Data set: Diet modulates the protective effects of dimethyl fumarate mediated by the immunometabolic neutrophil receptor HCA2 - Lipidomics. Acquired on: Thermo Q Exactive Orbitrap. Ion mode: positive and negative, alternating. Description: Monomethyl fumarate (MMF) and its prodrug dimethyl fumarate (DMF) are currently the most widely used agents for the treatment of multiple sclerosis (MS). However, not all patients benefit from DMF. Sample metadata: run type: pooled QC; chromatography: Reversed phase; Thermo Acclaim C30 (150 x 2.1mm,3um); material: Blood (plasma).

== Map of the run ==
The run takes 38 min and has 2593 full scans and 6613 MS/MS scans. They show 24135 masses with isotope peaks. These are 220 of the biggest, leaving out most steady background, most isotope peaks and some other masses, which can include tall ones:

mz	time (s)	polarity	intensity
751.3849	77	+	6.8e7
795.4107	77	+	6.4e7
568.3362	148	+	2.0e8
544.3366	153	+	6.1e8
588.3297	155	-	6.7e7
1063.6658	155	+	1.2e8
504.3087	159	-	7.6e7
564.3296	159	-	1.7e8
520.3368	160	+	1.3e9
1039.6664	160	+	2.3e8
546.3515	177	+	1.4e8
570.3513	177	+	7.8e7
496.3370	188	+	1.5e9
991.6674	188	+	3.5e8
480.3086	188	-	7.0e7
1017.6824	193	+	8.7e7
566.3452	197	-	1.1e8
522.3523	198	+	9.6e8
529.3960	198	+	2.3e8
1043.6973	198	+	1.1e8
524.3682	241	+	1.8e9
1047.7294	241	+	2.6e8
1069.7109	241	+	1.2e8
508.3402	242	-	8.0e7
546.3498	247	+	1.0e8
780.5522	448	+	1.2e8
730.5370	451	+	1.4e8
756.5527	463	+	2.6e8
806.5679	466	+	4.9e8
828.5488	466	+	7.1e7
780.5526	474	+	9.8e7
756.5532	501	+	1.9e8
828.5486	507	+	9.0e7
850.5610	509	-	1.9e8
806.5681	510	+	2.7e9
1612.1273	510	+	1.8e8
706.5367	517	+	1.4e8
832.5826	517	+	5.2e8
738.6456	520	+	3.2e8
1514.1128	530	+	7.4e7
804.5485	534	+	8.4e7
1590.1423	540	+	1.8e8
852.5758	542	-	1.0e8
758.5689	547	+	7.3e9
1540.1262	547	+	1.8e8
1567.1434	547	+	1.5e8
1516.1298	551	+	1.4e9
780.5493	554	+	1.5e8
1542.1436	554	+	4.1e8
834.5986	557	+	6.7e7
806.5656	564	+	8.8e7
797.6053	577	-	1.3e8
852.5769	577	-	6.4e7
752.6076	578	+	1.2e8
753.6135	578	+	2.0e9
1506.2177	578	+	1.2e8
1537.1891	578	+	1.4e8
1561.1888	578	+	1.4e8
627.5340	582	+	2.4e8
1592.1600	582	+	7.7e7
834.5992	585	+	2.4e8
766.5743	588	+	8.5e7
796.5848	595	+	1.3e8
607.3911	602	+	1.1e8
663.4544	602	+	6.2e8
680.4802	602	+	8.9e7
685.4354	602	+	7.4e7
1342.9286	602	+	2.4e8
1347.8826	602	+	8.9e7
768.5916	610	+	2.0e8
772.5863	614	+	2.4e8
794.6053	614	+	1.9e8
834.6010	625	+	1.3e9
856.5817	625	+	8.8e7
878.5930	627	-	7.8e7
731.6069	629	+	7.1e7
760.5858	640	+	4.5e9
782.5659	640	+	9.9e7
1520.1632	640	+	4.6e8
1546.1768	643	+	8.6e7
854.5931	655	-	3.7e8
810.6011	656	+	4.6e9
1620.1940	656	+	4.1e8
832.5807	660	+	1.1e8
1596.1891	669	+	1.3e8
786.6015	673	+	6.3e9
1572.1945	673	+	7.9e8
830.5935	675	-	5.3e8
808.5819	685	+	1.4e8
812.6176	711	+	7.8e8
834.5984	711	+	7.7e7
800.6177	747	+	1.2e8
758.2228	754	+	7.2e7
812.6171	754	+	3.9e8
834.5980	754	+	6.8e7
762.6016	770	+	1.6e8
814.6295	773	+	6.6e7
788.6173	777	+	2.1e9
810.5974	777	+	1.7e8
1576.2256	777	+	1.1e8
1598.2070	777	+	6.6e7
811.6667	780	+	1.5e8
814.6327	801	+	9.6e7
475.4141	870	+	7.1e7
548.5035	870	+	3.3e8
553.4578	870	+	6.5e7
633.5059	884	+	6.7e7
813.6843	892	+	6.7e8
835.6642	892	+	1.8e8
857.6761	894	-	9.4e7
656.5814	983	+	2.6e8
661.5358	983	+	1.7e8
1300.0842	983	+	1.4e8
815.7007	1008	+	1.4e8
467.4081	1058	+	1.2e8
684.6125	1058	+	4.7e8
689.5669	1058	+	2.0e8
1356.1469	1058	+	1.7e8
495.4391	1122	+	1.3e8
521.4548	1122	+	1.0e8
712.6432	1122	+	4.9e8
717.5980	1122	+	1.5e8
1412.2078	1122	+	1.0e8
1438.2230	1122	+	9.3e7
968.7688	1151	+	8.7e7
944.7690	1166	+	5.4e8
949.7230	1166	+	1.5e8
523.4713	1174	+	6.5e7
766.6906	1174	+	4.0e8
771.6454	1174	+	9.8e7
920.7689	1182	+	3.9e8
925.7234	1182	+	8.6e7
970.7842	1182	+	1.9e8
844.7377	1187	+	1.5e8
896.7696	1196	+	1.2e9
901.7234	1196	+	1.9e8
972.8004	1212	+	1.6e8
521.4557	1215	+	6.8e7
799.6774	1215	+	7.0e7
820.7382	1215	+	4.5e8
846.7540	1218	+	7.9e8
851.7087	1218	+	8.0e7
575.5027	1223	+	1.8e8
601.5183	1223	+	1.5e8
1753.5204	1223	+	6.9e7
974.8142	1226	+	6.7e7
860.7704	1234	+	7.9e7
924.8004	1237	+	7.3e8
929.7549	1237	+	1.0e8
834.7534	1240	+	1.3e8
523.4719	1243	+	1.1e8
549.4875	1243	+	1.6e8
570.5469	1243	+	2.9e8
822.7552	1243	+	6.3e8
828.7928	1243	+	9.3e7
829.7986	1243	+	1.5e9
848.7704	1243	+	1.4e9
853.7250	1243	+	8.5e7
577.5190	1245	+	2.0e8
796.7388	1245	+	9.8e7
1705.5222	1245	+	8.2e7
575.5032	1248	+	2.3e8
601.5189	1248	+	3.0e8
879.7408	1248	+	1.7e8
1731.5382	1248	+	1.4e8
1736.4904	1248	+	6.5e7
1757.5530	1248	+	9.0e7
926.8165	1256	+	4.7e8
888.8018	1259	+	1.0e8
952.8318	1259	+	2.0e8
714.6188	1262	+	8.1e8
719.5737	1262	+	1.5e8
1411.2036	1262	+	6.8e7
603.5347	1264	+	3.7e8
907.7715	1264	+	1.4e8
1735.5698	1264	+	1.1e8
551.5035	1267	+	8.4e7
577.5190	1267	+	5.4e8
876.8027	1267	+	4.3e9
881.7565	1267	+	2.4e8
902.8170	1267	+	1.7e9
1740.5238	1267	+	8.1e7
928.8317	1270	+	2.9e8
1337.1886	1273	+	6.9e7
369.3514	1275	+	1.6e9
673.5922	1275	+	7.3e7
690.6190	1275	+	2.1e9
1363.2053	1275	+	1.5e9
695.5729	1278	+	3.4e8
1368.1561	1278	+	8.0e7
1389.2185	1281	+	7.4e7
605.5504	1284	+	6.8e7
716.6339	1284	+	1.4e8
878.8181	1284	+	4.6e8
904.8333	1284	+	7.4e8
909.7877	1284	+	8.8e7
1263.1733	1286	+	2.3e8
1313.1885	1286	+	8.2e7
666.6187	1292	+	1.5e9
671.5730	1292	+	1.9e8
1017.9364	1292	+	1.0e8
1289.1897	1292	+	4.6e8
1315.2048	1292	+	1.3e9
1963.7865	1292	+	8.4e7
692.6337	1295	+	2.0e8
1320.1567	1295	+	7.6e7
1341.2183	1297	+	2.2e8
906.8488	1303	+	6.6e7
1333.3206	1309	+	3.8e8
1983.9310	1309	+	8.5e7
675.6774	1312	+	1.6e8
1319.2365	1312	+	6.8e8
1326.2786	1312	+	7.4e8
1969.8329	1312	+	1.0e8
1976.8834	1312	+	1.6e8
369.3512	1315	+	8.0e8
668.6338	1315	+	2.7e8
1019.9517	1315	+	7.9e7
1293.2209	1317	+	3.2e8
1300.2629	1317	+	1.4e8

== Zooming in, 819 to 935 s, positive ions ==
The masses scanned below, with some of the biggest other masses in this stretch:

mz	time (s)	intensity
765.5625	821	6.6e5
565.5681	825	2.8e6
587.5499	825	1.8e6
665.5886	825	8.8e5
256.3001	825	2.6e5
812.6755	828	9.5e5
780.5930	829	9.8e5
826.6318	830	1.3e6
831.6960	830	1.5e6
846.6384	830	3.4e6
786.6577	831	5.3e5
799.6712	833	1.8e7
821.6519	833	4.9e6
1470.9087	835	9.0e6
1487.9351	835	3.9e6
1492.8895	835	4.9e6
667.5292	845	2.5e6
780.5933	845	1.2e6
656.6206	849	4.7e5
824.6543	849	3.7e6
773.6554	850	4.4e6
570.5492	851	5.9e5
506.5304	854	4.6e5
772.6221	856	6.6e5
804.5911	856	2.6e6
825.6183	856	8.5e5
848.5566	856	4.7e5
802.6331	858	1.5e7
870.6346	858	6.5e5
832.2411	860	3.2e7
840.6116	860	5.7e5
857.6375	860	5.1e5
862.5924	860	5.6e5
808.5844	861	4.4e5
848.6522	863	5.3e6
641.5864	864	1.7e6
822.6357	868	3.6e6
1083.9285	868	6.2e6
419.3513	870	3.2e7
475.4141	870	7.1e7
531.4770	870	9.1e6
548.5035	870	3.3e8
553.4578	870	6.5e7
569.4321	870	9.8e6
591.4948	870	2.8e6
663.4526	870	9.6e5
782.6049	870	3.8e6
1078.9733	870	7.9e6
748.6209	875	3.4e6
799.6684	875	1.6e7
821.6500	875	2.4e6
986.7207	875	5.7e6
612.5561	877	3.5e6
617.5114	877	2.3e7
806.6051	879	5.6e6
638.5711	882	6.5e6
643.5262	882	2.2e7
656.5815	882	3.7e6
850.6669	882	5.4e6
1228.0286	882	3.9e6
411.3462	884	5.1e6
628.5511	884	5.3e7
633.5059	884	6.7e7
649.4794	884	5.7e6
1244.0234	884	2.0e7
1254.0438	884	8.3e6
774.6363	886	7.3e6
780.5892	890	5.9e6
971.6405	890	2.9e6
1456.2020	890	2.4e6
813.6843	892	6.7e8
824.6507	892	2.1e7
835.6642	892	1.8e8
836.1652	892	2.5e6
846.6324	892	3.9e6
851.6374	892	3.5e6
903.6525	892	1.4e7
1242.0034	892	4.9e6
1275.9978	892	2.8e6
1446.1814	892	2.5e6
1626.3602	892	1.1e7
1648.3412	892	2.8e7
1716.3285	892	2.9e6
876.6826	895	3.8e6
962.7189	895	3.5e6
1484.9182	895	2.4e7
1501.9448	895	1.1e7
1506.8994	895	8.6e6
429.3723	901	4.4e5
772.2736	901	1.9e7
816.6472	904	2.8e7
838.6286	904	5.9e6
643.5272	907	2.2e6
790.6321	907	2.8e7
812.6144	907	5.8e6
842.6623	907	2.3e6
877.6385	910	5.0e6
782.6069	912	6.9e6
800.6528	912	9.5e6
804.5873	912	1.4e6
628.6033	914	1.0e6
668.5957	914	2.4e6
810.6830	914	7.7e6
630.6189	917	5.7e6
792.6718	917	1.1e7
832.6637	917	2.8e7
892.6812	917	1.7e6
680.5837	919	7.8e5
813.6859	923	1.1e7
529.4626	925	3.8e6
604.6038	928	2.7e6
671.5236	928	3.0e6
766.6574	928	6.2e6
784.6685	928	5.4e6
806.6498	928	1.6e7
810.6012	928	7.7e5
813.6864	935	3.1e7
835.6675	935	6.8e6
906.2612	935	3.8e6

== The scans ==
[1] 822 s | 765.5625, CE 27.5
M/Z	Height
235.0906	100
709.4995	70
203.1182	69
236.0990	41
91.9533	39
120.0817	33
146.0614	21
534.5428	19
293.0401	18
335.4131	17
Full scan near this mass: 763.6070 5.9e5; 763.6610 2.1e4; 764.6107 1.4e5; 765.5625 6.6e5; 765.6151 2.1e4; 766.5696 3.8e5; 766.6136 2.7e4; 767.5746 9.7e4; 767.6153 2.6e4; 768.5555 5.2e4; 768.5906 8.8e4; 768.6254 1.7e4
Precursor loses C4H8 to 709.4995. Fragments with one fitting formula: 120.0817 C8H10N+.

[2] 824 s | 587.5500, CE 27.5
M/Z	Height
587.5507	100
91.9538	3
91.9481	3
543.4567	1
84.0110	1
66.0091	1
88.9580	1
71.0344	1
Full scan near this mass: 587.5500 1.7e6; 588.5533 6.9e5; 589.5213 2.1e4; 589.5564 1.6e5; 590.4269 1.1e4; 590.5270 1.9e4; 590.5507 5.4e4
Ion formula C36H72N2NaO2+; adduct and structure open. This ion alone may not settle the call.

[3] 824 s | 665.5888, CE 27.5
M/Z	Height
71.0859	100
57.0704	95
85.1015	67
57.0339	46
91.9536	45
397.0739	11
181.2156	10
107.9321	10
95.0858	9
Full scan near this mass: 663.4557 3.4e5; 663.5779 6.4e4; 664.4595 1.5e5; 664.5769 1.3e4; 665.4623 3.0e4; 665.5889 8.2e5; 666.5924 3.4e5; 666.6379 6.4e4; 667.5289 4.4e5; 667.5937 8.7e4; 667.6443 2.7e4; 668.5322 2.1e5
Fragments with one fitting formula: 95.0858 C7H11+, 85.1015 C6H13+, 71.0859 C5H11+, 57.0704 C4H9+, 57.0339 C3H5O+. Ranked ion formulas (unconfirmed): C45H77O3+ 0.29.

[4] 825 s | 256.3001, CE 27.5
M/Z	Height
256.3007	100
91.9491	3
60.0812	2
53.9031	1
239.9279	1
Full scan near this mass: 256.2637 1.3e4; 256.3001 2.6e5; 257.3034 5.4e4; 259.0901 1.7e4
Best ion formula, uncertain: C17H38N+.

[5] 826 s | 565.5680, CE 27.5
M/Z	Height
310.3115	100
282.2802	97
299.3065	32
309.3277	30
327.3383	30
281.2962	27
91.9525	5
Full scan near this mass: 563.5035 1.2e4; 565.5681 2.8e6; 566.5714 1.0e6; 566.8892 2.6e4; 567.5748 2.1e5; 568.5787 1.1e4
[M+H]+ of C36H72N2O2; probably N-[2-(hexadecanoylamino)ethyl]octadecanamide, CCCCCCCCCCCCCCCCCC(=O)NCCNC(=O)CCCCCCCCCCCCCCC or a near isomer.
Peaks: 281.2962 = C18H37N2+; 282.2802 = C18H36NO+; 299.3065 = C18H39N2O+; 309.3277 = C20H41N2+; 310.3115 = C20H40NO+; 327.3383 = C20H43N2O+

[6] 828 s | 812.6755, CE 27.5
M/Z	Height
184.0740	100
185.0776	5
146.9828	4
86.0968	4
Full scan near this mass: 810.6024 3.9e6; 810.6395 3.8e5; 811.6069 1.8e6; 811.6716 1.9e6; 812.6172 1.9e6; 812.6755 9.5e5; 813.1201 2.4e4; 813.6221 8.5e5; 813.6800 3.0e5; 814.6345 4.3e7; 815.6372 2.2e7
Probably SM 42:3;O2, C47H91N2O6P, as [M+H]+. The selected precursor is its M+1 isotope peak. The spectrum may be mixed.

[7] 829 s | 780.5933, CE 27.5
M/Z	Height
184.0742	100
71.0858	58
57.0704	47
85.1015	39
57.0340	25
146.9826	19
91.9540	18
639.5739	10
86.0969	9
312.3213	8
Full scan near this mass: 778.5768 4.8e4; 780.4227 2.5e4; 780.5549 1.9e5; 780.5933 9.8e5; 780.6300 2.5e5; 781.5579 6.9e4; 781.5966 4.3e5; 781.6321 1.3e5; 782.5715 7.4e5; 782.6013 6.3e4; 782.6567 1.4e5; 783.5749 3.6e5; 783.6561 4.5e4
Ion formula C45H83NO7P+; adduct and structure open. Likely class: Glycerophospholipids. This scan alone may not settle the call.
Peaks: 57.0340 = C3H5O+; 57.0704 = C4H9+; 71.0858 = C5H11+; 85.1015 = C6H13+; 86.0969 = C5H12N+; 184.0742 = C5H15NO4P+; 639.5739 = C43H75O3+

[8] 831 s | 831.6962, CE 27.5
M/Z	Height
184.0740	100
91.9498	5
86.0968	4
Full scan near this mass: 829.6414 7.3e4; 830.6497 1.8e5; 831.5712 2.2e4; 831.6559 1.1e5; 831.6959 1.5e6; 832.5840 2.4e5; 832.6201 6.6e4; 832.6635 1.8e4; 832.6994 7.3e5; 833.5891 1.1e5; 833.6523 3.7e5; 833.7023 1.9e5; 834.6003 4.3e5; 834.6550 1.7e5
Best ion formula, uncertain: C47H96N2O7P+. This scan alone may not settle the call.
Peaks: 86.0968 = C5H12N+; 184.0740 = C5H15NO4P+

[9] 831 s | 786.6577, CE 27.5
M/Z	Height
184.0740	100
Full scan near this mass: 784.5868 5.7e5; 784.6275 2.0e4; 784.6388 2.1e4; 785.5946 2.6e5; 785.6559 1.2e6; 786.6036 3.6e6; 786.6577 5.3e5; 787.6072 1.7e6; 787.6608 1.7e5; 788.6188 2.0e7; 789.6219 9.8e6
Probably SM 40:2;O2, C45H89N2O6P, as [M+H]+. The selected precursor is its M+1 isotope peak. The spectrum may be mixed.

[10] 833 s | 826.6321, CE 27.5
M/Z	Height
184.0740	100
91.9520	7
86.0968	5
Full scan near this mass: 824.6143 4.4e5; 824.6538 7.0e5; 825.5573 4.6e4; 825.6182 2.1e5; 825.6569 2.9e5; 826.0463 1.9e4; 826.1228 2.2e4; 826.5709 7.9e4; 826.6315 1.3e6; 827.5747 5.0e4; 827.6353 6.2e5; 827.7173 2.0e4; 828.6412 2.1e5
Best ion formula, uncertain: C47H89NO8P+.
Peaks: 86.0968 = C5H12N+; 184.0740 = C5H15NO4P+

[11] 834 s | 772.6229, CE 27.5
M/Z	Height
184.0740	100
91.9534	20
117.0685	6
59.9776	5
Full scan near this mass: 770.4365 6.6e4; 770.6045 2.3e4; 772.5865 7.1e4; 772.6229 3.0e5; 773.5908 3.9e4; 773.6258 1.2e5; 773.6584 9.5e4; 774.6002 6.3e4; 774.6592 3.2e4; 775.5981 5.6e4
Probably PC O-36:2, C44H86NO7P, as [M+H]+.
Peaks: 184.0740 = C5H15NO4P+

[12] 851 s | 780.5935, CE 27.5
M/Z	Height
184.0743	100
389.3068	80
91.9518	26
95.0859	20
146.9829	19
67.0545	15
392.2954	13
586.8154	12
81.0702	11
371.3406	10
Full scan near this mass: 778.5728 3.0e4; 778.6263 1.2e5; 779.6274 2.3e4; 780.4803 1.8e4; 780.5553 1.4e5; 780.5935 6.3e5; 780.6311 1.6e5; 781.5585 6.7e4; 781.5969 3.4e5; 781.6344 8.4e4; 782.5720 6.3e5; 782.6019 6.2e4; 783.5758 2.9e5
Best ion formula, uncertain: C45H83NO7P+.
Peaks: 67.0545 = C5H7+; 81.0702 = C6H9+; 95.0859 = C7H11+; 184.0743 = C5H15NO4P+; 389.3068 = C25H41O3+

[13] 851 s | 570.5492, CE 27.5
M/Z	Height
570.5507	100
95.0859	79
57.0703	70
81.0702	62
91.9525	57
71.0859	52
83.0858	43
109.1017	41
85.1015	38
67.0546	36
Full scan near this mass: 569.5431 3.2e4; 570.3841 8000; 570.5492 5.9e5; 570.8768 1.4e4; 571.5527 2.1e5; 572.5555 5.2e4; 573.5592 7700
Fragments with one fitting formula: 109.1017 C8H13+, 95.0859 C7H11+, 85.1015 C6H13+, 83.0858 C6H11+, 81.0702 C6H9+, 71.0859 C5H11+, 67.0546 C5H7+, 57.0703 C4H9+. Ranked ion formulas (unconfirmed): C35H72NO4+ 0.27.

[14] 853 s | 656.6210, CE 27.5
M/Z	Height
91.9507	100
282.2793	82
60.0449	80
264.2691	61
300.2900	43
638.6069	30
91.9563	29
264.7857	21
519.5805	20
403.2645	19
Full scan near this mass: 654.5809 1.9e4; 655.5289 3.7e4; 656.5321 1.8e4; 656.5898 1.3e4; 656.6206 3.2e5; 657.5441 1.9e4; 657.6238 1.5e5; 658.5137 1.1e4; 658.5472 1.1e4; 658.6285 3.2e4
Ion formula C40H82NO5+; adduct and structure open. Likely class: Sphingolipids.
Peaks: 60.0449 = C2H6NO+; 264.2691 = C18H34N+; 282.2793 = C18H36NO+; 300.2900 = C18H38NO2+; 638.6069 = C40H80NO4+

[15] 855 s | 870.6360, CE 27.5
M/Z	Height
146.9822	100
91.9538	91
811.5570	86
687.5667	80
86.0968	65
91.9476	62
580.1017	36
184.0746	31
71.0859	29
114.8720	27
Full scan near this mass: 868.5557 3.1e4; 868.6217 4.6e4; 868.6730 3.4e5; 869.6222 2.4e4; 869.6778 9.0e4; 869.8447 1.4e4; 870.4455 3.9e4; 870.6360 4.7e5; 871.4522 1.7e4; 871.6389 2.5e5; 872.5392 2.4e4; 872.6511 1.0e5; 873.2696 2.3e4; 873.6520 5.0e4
Best ion formula, uncertain: C50H90NNaO7P+. This ion alone may not settle the call.

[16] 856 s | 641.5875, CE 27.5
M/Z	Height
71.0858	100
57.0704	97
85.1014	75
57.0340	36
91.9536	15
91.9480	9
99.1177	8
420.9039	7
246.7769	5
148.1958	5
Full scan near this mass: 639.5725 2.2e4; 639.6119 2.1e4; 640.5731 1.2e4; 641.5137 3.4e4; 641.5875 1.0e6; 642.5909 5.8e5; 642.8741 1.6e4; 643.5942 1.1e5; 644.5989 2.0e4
Ranked ion formulas (unconfirmed): C43H77O3+ 0.86. Top candidate: [M+H]+ of C43H76O3. Under C43H77O3+: assigned ions: 99.1177 C7H15+, 85.1014 C6H13+, 71.0858 C5H11+, 57.0704 C4H9+, 57.0340 C3H5O+.

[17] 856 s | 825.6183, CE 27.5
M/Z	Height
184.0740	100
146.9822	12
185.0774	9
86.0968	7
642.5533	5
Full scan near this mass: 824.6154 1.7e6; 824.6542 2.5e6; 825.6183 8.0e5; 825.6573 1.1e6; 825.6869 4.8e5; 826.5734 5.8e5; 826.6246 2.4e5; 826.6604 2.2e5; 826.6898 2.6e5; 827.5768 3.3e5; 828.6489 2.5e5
Best ion formula, uncertain: C47H87NO8P+. The spectrum may be mixed.

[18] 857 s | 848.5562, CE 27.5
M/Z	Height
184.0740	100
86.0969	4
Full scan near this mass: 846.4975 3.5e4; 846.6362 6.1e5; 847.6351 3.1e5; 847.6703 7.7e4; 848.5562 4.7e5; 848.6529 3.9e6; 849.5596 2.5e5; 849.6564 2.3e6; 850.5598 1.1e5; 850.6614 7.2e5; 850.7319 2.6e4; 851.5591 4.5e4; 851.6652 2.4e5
Probably PC 38:4, C46H84NO8P, as [M+K]+. This ion alone may not settle the call. The spectrum may be mixed.
Peaks: 86.0969 = C5H12N+

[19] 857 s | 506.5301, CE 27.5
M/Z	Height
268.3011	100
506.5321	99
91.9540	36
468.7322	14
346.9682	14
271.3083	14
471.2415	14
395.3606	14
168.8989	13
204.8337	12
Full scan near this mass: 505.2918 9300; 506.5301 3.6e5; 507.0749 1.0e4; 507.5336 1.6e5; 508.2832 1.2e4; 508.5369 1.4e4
[M+H]+ of C34H67NO; a weak lead is N-[(Z)-octadec-9-enyl]hexadecanamide, CCCCCCCCC=CCCCCCCCCNC(=O)CCCCCCCCCCCCCCC or something close to it.

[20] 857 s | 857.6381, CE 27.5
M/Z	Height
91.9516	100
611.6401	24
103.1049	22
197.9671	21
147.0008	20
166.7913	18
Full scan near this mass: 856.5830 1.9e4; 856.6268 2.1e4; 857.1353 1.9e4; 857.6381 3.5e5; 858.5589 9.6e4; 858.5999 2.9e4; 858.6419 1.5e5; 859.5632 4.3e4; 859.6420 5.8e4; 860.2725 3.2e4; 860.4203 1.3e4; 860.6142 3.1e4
Best ion formula, uncertain: C52H90O7P+. This ion alone may not settle the call. Some main peaks are unassigned, so the spectrum may be mixed.

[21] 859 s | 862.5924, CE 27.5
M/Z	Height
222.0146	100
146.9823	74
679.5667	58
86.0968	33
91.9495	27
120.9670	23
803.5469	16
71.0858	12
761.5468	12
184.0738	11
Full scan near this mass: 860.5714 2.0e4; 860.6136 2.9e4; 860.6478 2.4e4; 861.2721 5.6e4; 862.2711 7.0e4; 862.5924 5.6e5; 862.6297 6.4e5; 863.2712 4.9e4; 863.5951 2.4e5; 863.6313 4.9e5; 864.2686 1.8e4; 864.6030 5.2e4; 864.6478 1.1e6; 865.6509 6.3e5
Best ion formula, uncertain: C47H86NNaO9P+. This ion alone may not settle the call. The spectrum may be mixed.
Peaks: 71.0858 = C5H11+; 86.0968 = C5H12N+; 146.9823 = C2H5NaO4P+; 222.0146 = C4H10NNaO6P+

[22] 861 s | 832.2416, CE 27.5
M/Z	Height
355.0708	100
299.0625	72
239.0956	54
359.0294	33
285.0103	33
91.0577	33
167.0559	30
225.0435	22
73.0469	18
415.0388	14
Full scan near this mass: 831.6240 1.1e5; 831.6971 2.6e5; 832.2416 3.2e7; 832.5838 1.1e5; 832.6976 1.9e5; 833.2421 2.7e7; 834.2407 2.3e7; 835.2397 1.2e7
Likely siloxane background ion.

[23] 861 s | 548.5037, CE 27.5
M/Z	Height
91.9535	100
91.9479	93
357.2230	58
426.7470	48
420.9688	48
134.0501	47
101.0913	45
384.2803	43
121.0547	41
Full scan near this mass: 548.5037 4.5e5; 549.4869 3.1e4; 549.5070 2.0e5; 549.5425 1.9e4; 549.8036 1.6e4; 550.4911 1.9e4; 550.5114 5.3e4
Ion formula C35H66NO3+; adduct and structure open. This scan alone may not settle the call. Some main peaks are unassigned, so the spectrum may be mixed.

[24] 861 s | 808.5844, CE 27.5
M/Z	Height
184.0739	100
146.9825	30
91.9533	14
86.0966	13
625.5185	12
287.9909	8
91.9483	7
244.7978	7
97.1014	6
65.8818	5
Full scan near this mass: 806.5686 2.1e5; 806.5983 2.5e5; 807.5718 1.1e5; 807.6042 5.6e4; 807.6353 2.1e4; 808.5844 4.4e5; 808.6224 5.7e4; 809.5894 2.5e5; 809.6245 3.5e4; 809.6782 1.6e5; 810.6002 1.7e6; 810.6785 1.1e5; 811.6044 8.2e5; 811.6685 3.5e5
Ion formula C46H83NO8P+; adduct and structure open. This scan alone may not settle the call.
Peaks: 86.0966 = C5H12N+; 97.1014 = C7H13+; 184.0739 = C5H15NO4P+; 287.9909 = C9H7NO8P+

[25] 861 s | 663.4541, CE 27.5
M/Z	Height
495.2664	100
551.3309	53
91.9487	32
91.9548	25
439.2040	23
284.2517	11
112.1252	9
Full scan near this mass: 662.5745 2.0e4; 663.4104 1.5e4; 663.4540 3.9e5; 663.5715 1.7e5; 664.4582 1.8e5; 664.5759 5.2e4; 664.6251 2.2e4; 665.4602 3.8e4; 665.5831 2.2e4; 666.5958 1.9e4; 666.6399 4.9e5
[M+H]+ of C42H63O4P; probably Tris(2,4-di-tert-butylphenyl)phosphate, CC(C)(C)c1ccc(OP(=O)(Oc2ccc(C(C)(C)C)cc2C(C)(C)C)Oc2ccc(C(C)(C)C)cc2C(C)(C)C)c(C(C)(C)C)c1 or a near isomer.
Chance of each structure for C42H63O4P [M+H]+: Tris(2,4-di-tert-butylphenyl)phosphate, CC(C)(C)c1ccc(OP(=O)(Oc2ccc(C(C)(C)C)cc2C(C)(C)C)Oc2ccc(C(C)(C)C)cc2C(C)(C)C)c(C(C)(C)C)c1 38%; tris(3,5-ditert-butylphenyl) phosphate, CC(C)(C)c1cc(OP(=O)(Oc2cc(C(C)(C)C)cc(C(C)(C)C)c2)Oc2cc(C(C)(C)C)cc(C(C)(C)C)c2)cc(C(C)(C)C)c1 7%; other 55%
Peaks: 439.2040 = C26H32O4P+; 495.2664 = C30H40O4P+; 551.3309 = C34H48O4P+

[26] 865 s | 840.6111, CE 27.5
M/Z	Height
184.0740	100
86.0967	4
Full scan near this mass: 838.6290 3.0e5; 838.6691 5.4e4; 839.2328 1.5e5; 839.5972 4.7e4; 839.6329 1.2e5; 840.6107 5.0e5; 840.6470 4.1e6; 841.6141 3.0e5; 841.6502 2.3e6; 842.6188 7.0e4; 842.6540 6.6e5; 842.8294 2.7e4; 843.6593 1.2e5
Appears at about the same time as scan 21, and the two masses fit one molecule, C47H86NO9P, as [M+Na]+ there and [M+H]+ here. From this scan alone: Best ion formula, uncertain: C45H88NNaO9P+. This ion alone may not settle the call. The spectrum may be mixed.
Peaks: 86.0967 = C5H12N+

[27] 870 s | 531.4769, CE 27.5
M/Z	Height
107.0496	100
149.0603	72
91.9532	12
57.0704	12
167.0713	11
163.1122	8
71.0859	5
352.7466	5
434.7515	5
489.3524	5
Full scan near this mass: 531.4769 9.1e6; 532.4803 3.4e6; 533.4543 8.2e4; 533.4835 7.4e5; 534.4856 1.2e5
Comes out with scan 23, and the two masses fit one molecule, C35H62O3, as [M+NH4]+ there and [M+H]+ here. [M+H]+ of C35H62O3; probably Irganox 1076, CCCCCCCCCCCCCCCCCCOC(=O)CCc1cc(C(C)(C)C)c(O)c(C(C)(C)C)c1 or a near isomer.
Peaks: 57.0704 = C4H9+; 71.0859 = C5H11+; 107.0496 = C7H7O+; 149.0603 = C9H9O2+; 163.1122 = C11H15O+; 167.0713 = C9H11O3+

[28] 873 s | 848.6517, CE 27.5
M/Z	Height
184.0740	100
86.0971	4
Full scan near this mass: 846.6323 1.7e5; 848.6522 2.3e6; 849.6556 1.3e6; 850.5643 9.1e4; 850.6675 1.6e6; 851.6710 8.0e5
Level 3: PC O-42:6 | C50H90NO7P | [M+H]+.
Peaks: 86.0971 = C5H12N+; 184.0740 = C5H15NO4P+

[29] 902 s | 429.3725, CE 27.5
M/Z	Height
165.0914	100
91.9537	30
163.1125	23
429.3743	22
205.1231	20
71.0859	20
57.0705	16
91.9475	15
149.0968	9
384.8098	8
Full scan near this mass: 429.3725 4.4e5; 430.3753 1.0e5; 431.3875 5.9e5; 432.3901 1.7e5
Best ion formula, uncertain: C29H49O2+.
Peaks: 57.0705 = C4H9+; 71.0859 = C5H11+; 149.0968 = C10H13O+; 163.1125 = C11H15O+; 165.0914 = C10H13O2+; 205.1231 = C13H17O2+; 429.3743 = C29H49O2+ (precursor)

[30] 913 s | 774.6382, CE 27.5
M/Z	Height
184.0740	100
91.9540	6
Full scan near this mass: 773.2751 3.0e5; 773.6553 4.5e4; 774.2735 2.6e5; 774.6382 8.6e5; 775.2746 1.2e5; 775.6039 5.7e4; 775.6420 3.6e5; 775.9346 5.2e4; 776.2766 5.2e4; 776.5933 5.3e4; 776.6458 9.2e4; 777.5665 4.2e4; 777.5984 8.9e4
Level 3: PC O-36:1 | C44H88NO7P | [M+H]+.
Peaks: 184.0740 = C5H15NO4P+

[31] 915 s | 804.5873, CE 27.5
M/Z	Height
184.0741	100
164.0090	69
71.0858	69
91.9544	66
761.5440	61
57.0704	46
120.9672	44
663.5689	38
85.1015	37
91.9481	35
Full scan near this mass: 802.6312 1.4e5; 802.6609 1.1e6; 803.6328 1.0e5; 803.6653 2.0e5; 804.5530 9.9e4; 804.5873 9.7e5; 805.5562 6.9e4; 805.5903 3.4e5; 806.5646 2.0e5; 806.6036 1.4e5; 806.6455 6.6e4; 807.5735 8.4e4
Level 4: C47H83NO7P+.
Peaks: 57.0704 = C4H9+; 71.0858 = C5H11+; 85.1015 = C6H13+; 184.0741 = C5H15NO4P+

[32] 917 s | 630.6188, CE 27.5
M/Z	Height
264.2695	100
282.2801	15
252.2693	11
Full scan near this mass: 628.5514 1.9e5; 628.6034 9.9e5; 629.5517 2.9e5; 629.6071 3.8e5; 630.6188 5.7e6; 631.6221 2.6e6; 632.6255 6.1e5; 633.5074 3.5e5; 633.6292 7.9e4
Level 3: Cer 18:1;O2/24:1 | C42H81NO3 | [M+H-H2O]+. Double-bond positions are not determined.
Peaks: 252.2693 = C17H34N+; 264.2695 = C18H34N+; 282.2801 = C18H36NO+

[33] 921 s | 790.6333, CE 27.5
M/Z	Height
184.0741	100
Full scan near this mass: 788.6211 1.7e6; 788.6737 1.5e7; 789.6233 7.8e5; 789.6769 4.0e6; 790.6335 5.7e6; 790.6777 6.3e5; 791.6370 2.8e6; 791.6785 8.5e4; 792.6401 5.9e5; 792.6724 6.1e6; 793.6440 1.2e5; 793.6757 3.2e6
Lipid: PC 36:0 (C44H88NO8P, [M+H]+).
Peaks: 184.0741 = C5H15NO4P+

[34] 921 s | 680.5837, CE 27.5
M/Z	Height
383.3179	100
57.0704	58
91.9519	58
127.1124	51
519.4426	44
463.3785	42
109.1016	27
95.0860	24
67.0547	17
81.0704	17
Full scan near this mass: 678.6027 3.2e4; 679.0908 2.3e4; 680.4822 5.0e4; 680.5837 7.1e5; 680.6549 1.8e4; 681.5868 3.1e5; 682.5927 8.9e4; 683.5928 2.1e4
triacylglycerol; TG 38:2; C41H74O6; [M+NH4]+. Sum composition; the individual chains are not resolved.
Peaks: 57.0704 = C4H9+; 67.0547 = C5H7+; 81.0704 = C6H9+; 95.0860 = C7H11+; 109.1016 = C8H13+; 127.1124 = C8H15O+; 383.3179 = C23H43O4+; 463.3785 = C29H51O4+; 519.4426 = C33H59O4+

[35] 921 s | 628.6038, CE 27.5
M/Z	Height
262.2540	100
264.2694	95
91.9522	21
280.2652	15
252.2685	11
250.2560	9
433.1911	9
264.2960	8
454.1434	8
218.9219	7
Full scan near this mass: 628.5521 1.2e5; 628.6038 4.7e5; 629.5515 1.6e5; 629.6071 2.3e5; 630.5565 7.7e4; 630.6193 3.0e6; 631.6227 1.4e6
Level 3: Cer 42:3;O2 | C42H79NO3 | [M+H-H2O]+.
Peaks: 250.2560 = C17H32N+; 252.2685 = C17H34N+; 262.2540 = C18H32N+; 264.2694 = C18H34N+; 280.2652 = C18H34NO+

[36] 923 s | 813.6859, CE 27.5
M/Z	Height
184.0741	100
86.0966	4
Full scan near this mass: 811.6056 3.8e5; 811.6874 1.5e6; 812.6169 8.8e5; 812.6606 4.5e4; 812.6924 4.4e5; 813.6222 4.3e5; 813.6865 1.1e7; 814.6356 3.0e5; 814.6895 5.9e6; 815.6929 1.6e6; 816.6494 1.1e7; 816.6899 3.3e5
[M+H]+ of SM 42:2;O2, C47H93N2O6P.
Peaks: 86.0966 = C5H12N+; 184.0741 = C5H15NO4P+

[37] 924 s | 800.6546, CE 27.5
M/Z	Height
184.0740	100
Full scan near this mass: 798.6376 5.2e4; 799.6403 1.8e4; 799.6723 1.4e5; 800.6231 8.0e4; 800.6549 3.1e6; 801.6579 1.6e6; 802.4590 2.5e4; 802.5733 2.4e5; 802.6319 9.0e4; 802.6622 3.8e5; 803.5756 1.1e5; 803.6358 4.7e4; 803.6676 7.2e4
Level 3: PC O-38:2 | C46H90NO7P | [M+H]+.
Peaks: 184.0740 = C5H15NO4P+

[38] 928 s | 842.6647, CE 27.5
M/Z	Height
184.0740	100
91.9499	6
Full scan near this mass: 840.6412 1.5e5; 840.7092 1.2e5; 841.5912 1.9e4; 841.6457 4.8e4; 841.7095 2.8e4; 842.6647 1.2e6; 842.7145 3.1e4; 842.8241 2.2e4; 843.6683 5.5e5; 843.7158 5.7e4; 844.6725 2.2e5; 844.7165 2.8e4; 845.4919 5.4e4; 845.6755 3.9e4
PC 40:2, C48H92NO8P, [M+H]+; phosphatidylcholine by its class-specific fragments. Sum composition; the individual chains are not resolved.
Peaks: 184.0740 = C5H15NO4P+

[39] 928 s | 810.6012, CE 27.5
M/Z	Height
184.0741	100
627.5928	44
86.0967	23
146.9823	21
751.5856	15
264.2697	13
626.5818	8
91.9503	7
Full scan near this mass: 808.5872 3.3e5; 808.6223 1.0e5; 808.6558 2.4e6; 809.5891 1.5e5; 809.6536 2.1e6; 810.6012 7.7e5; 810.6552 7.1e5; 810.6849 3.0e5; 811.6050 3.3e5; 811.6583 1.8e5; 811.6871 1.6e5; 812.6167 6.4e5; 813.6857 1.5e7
Likely formula C46H84NO8P ([M+H]+, ion C46H85NO8P+).
Peaks: 86.0967 = C5H12N+; 184.0741 = C5H15NO4P+; 264.2697 = C18H34N+; 627.5928 = C39H79O5+

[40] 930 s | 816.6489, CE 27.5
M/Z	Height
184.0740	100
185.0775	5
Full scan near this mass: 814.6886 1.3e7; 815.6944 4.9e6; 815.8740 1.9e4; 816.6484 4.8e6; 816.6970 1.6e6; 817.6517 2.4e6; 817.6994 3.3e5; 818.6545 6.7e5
Lipid: PC 38:1 (C46H90NO8P, [M+H]+). Only the total of carbons and double bonds is known.
Peaks: 184.0740 = C5H15NO4P+

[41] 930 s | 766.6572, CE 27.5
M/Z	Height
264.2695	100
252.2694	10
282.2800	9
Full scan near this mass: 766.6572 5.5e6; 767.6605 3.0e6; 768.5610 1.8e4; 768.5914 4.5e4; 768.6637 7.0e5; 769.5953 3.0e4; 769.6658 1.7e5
Likely formula C46H89NO8 ([M+H-H2O]+, ion C46H88NO7+). Likely class: Sphingolipids.
Peaks: 252.2694 = C17H34N+; 264.2695 = C18H34N+; 282.2800 = C18H36NO+

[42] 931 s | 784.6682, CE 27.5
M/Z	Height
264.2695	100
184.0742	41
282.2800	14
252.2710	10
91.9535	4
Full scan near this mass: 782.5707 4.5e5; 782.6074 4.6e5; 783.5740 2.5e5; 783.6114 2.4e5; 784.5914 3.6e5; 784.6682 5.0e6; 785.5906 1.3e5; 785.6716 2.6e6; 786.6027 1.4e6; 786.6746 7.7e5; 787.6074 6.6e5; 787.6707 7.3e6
Fragments are those of a hexosylceramide. Mass fits HexCer 18:1;O2/22:0, C46H89NO8, as [M+H]+. Double-bond positions are not determined.
Peaks: 252.2710 = C17H34N+; 264.2695 = C18H34N+; 282.2800 = C18H36NO+

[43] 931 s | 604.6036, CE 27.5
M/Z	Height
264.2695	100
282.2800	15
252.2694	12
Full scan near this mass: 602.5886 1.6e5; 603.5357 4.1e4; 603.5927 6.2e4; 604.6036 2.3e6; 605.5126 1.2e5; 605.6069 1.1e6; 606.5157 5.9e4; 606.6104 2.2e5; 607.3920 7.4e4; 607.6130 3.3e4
Cer 18:1;O2/22:0, C40H79NO3, [M+H-H2O]+; ceramide by its class-specific fragments. Double-bond positions are not determined.
Peaks: 252.2694 = C17H34N+; 264.2695 = C18H34N+; 282.2800 = C18H36NO+

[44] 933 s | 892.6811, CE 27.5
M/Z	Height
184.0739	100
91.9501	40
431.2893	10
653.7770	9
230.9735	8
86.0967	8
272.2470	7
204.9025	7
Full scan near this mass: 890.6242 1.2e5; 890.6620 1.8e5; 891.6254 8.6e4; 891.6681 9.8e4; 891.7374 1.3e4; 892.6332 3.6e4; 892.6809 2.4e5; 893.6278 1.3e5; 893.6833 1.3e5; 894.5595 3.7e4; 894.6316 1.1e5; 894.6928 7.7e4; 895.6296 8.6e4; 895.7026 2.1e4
phosphatidylcholine; PC 44:5; C52H94NO8P; [M+H]+. Only the total of carbons and double bonds is known.
Peaks: 86.0967 = C5H12N+; 184.0739 = C5H15NO4P+

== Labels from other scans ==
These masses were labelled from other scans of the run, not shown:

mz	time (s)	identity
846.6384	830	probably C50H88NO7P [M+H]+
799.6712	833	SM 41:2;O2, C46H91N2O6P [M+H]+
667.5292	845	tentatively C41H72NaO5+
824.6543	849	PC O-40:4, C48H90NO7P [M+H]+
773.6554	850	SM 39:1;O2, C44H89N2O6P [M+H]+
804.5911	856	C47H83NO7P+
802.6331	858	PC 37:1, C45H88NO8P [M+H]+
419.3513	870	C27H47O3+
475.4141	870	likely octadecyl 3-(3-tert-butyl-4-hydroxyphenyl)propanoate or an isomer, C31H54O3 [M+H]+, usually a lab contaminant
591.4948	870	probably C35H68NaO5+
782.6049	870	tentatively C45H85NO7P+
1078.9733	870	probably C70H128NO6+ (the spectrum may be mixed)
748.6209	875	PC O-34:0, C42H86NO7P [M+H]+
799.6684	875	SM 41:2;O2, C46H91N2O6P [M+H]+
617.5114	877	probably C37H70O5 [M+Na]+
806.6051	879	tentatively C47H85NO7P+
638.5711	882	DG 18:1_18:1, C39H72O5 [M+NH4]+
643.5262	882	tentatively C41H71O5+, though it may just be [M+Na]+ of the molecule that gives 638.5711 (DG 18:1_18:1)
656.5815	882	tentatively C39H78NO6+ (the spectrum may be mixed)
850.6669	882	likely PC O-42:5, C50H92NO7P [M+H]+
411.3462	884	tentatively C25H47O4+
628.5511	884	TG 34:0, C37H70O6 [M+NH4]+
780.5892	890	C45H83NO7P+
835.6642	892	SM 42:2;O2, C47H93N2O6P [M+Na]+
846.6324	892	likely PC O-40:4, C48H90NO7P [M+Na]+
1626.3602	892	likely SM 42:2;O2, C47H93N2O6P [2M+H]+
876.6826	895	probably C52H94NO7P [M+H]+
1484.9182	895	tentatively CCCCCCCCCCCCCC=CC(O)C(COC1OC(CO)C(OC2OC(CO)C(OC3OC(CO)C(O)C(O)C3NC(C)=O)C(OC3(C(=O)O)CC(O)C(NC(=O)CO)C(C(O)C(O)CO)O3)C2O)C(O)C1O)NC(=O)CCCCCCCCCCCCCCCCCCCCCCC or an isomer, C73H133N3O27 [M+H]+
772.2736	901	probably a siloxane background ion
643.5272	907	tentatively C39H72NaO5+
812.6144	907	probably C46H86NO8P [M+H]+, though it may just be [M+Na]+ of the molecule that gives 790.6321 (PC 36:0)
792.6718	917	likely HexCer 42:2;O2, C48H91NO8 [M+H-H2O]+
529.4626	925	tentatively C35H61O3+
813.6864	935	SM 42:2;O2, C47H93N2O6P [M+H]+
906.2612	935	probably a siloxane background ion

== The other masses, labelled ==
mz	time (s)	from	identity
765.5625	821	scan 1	unknown
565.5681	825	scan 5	likely N-[2-(hexadecanoylamino)ethyl]octadecanamide or an isomer, C36H72N2O2 [M+H]+, usually a lab contaminant
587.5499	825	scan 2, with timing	probably [M+Na]+ of the molecule that gives 565.5681 (likely N-[2-(hexadecanoylamino)ethyl]octadecanamide or an isomer), usually a lab contaminant
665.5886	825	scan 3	unknown
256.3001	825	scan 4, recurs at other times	tentatively C17H38N+ (perhaps background, or a peak's tail)
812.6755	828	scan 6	perhaps an isotope peak of C47H92N2O6P+
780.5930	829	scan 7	probably C45H83NO7P+
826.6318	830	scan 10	tentatively C47H89NO8P+
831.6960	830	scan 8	tentatively C47H96N2O7P+
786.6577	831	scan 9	perhaps an isotope peak of C45H90N2O6P+
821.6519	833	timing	probably [M+Na]+ of the molecule that gives 799.6712 (SM 41:2;O2)
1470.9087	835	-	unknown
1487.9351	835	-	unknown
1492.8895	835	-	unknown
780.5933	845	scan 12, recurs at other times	tentatively C45H83NO7P+ (perhaps background, or a peak's tail)
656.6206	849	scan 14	C40H82NO5+
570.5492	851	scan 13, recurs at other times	unknown (perhaps background, or a peak's tail)
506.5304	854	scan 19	tentatively N-[(Z)-octadec-9-enyl]hexadecanamide or an isomer, C34H67NO [M+H]+
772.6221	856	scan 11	likely PC O-36:2, C44H86NO7P [M+H]+
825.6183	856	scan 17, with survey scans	probably an isotope peak of 824.6155
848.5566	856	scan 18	likely PC 38:4, C46H84NO8P [M+K]+ (the spectrum may be mixed)
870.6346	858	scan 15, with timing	probably [M+Na]+ of the molecule that gives 848.6522 (PC O-42:6)
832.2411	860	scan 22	probably a siloxane background ion
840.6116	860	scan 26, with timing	tentatively C45H88NNaO9P+ (the spectrum may be mixed), though it may just be [M+H]+ of the molecule that gives 862.5924 (tentatively C47H86NO9P)
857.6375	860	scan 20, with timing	tentatively C52H90O7P+ (the spectrum may be mixed), though it may just be [M+NH4]+ of the molecule that gives 862.5924 (tentatively C47H86NO9P)
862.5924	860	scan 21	tentatively C47H86NNaO9P+ (the spectrum may be mixed)
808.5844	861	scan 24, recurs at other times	probably C46H83NO8P+ (perhaps background, or a peak's tail)
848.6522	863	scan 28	PC O-42:6, C50H90NO7P [M+H]+
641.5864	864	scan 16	unknown
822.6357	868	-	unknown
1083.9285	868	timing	probably [2M+Na]+ of the molecule that gives 531.4770 (likely Irganox 1076 or an isomer), usually a lab contaminant
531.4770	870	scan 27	likely Irganox 1076 or an isomer, C35H62O3 [M+H]+, usually a lab contaminant
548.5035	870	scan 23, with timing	probably [M+NH4]+ of the molecule that gives 531.4770 (likely Irganox 1076 or an isomer), usually a lab contaminant
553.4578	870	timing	probably [M+Na]+ of the molecule that gives 531.4770 (likely Irganox 1076 or an isomer), usually a lab contaminant
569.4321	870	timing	probably [M+K]+ of the molecule that gives 531.4770 (likely Irganox 1076 or an isomer), usually a lab contaminant
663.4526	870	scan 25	likely Tris(2,4-di-tert-butylphenyl)phosphate or an isomer, C42H63O4P [M+H]+, usually a lab contaminant
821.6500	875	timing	probably [M+Na]+ of the molecule that gives 799.6684 (SM 41:2;O2)
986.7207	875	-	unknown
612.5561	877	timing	probably [M+NH4]+ of the molecule that gives 617.5114 (C37H70O5)
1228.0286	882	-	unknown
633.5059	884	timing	probably [M+Na]+ of the molecule that gives 628.5511 (TG 34:0)
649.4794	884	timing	probably [M+K]+ of the molecule that gives 628.5511 (TG 34:0)
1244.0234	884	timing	probably [2M+Na]+ of the molecule that gives 628.5511 (TG 34:0)
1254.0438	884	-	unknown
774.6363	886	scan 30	PC O-36:1, C44H88NO7P [M+H]+
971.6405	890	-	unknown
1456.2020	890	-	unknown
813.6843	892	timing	probably [M+H]+ of the molecule that gives 835.6642 (SM 42:2;O2)
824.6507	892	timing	probably [M+H]+ of the molecule that gives 846.6324 (likely PC O-40:4)
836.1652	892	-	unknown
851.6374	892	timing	probably [M+K]+ of the molecule that gives 835.6642 (SM 42:2;O2)
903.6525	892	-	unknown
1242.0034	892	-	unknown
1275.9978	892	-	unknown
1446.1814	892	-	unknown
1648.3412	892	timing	probably [2M+Na]+ of the molecule that gives 835.6642 (SM 42:2;O2)
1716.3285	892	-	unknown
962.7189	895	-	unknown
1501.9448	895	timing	probably [M+NH4]+ of the molecule that gives 1484.9182 (C73H133N3O27)
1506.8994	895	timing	probably [M+Na]+ of the molecule that gives 1484.9182 (C73H133N3O27)
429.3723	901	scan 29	tentatively C29H49O2+
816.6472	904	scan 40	PC 38:1, C46H90NO8P [M+H]+
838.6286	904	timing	probably [M+Na]+ of the molecule that gives 816.6472 (PC 38:1)
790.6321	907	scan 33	PC 36:0, C44H88NO8P [M+H]+
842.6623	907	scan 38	PC 40:2, C48H92NO8P [M+H]+
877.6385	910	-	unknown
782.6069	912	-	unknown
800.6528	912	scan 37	PC O-38:2, C46H90NO7P [M+H]+
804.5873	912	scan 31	C47H83NO7P+
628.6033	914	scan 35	Cer 42:3;O2, C42H79NO3 [M+H-H2O]+
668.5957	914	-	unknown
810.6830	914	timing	probably [M+H]+ of the molecule that gives 792.6718 (likely HexCer 42:2;O2)
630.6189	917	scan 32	Cer 18:1;O2/24:1, C42H81NO3 [M+H-H2O]+
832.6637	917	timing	probably [M+Na]+ of the molecule that gives 792.6718 (likely HexCer 42:2;O2)
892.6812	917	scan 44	PC 44:5, C52H94NO8P [M+H]+
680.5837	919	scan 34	TG 38:2, C41H74O6 [M+NH4]+
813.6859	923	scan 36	SM 42:2;O2, C47H93N2O6P [M+H]+
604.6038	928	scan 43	Cer 18:1;O2/22:0, C40H79NO3 [M+H-H2O]+
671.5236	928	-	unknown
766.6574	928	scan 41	probably C46H89NO8 [M+H-H2O]+
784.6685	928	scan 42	HexCer 18:1;O2/22:0, C46H89NO8 [M+H]+
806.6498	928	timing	probably [M+Na]+ of the molecule that gives 784.6685 (HexCer 18:1;O2/22:0)
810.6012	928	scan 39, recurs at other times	probably C46H84NO8P [M+H]+ (perhaps background, or a peak's tail)
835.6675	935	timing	probably [M+Na]+ of the molecule that gives 813.6864 (SM 42:2;O2)

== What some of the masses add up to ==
- At 825 s, 2 masses probably come from one molecule, likely N-[2-(hexadecanoylamino)ethyl]octadecanamide or an isomer (C36H72N2O2), usually a lab contaminant: 565.5681 [M+H]+ and 587.5499 [M+Na]+.
- At 833 s, 2 masses probably come from one molecule, SM 41:2;O2 (C46H91N2O6P): 799.6712 [M+H]+ and 821.6519 [M+Na]+.
- At 863 s, 2 masses probably come from one molecule, PC O-42:6 (C50H90NO7P): 848.6522 [M+H]+ and 870.6346 [M+Na]+.
- At 870 s, 5 masses probably come from one molecule, likely Irganox 1076 or an isomer (C35H62O3), usually a lab contaminant: 531.4770 [M+H]+, 553.4578 [M+Na]+, 548.5035 [M+NH4]+, 569.4321 [M+K]+ and 1083.9285 [2M+Na]+.
- At 875 s, 2 masses probably come from one molecule, SM 41:2;O2 (C46H91N2O6P): 799.6684 [M+H]+ and 821.6500 [M+Na]+.
- At 877 s, 2 masses probably come from one molecule, C37H70O5: 617.5114 [M+Na]+ and 612.5561 [M+NH4]+.
- At 884 s, 4 masses probably come from one molecule, TG 34:0 (C37H70O6): 628.5511 [M+NH4]+, 633.5059 [M+Na]+, 649.4794 [M+K]+ and 1244.0234 [2M+Na]+.
- At 892 s, 4 masses probably come from one molecule, SM 42:2;O2 (C47H93N2O6P): 835.6642 [M+Na]+, 813.6843 [M+H]+, 851.6374 [M+K]+ and 1648.3412 [2M+Na]+.
- At 892 s, 2 masses probably come from one molecule, likely PC O-40:4 (C48H90NO7P): 846.6324 [M+Na]+ and 824.6507 [M+H]+.
- At 895 s, 3 masses probably come from one molecule, tentatively CCCCCCCCCCCCCC=CC(O)C(COC1OC(CO)C(OC2OC(CO)C(OC3OC(CO)C(O)C(O)C3NC(C)=O)C(OC3(C(=O)O)CC(O)C(NC(=O)CO)C(C(O)C(O)CO)O3)C2O)C(O)C1O)NC(=O)CCCCCCCCCCCCCCCCCCCCCCC or an isomer (C73H133N3O27): 1484.9182 [M+H]+, 1506.8994 [M+Na]+ and 1501.9448 [M+NH4]+.
- At 904 s, 2 masses probably come from one molecule, PC 38:1 (C46H90NO8P): 816.6472 [M+H]+ and 838.6286 [M+Na]+.
- At 917 s, 3 masses probably come from one molecule, likely HexCer 42:2;O2 (C48H91NO8): 792.6718 [M+H-H2O]+, 810.6830 [M+H]+ and 832.6637 [M+Na]+.
- At 928 s, 2 masses probably come from one molecule, HexCer 18:1;O2/22:0 (C46H89NO8): 784.6685 [M+H]+ and 806.6498 [M+Na]+.
- At 935 s, 2 masses probably come from one molecule, SM 42:2;O2 (C47H93N2O6P): 813.6864 [M+H]+ and 835.6675 [M+Na]+.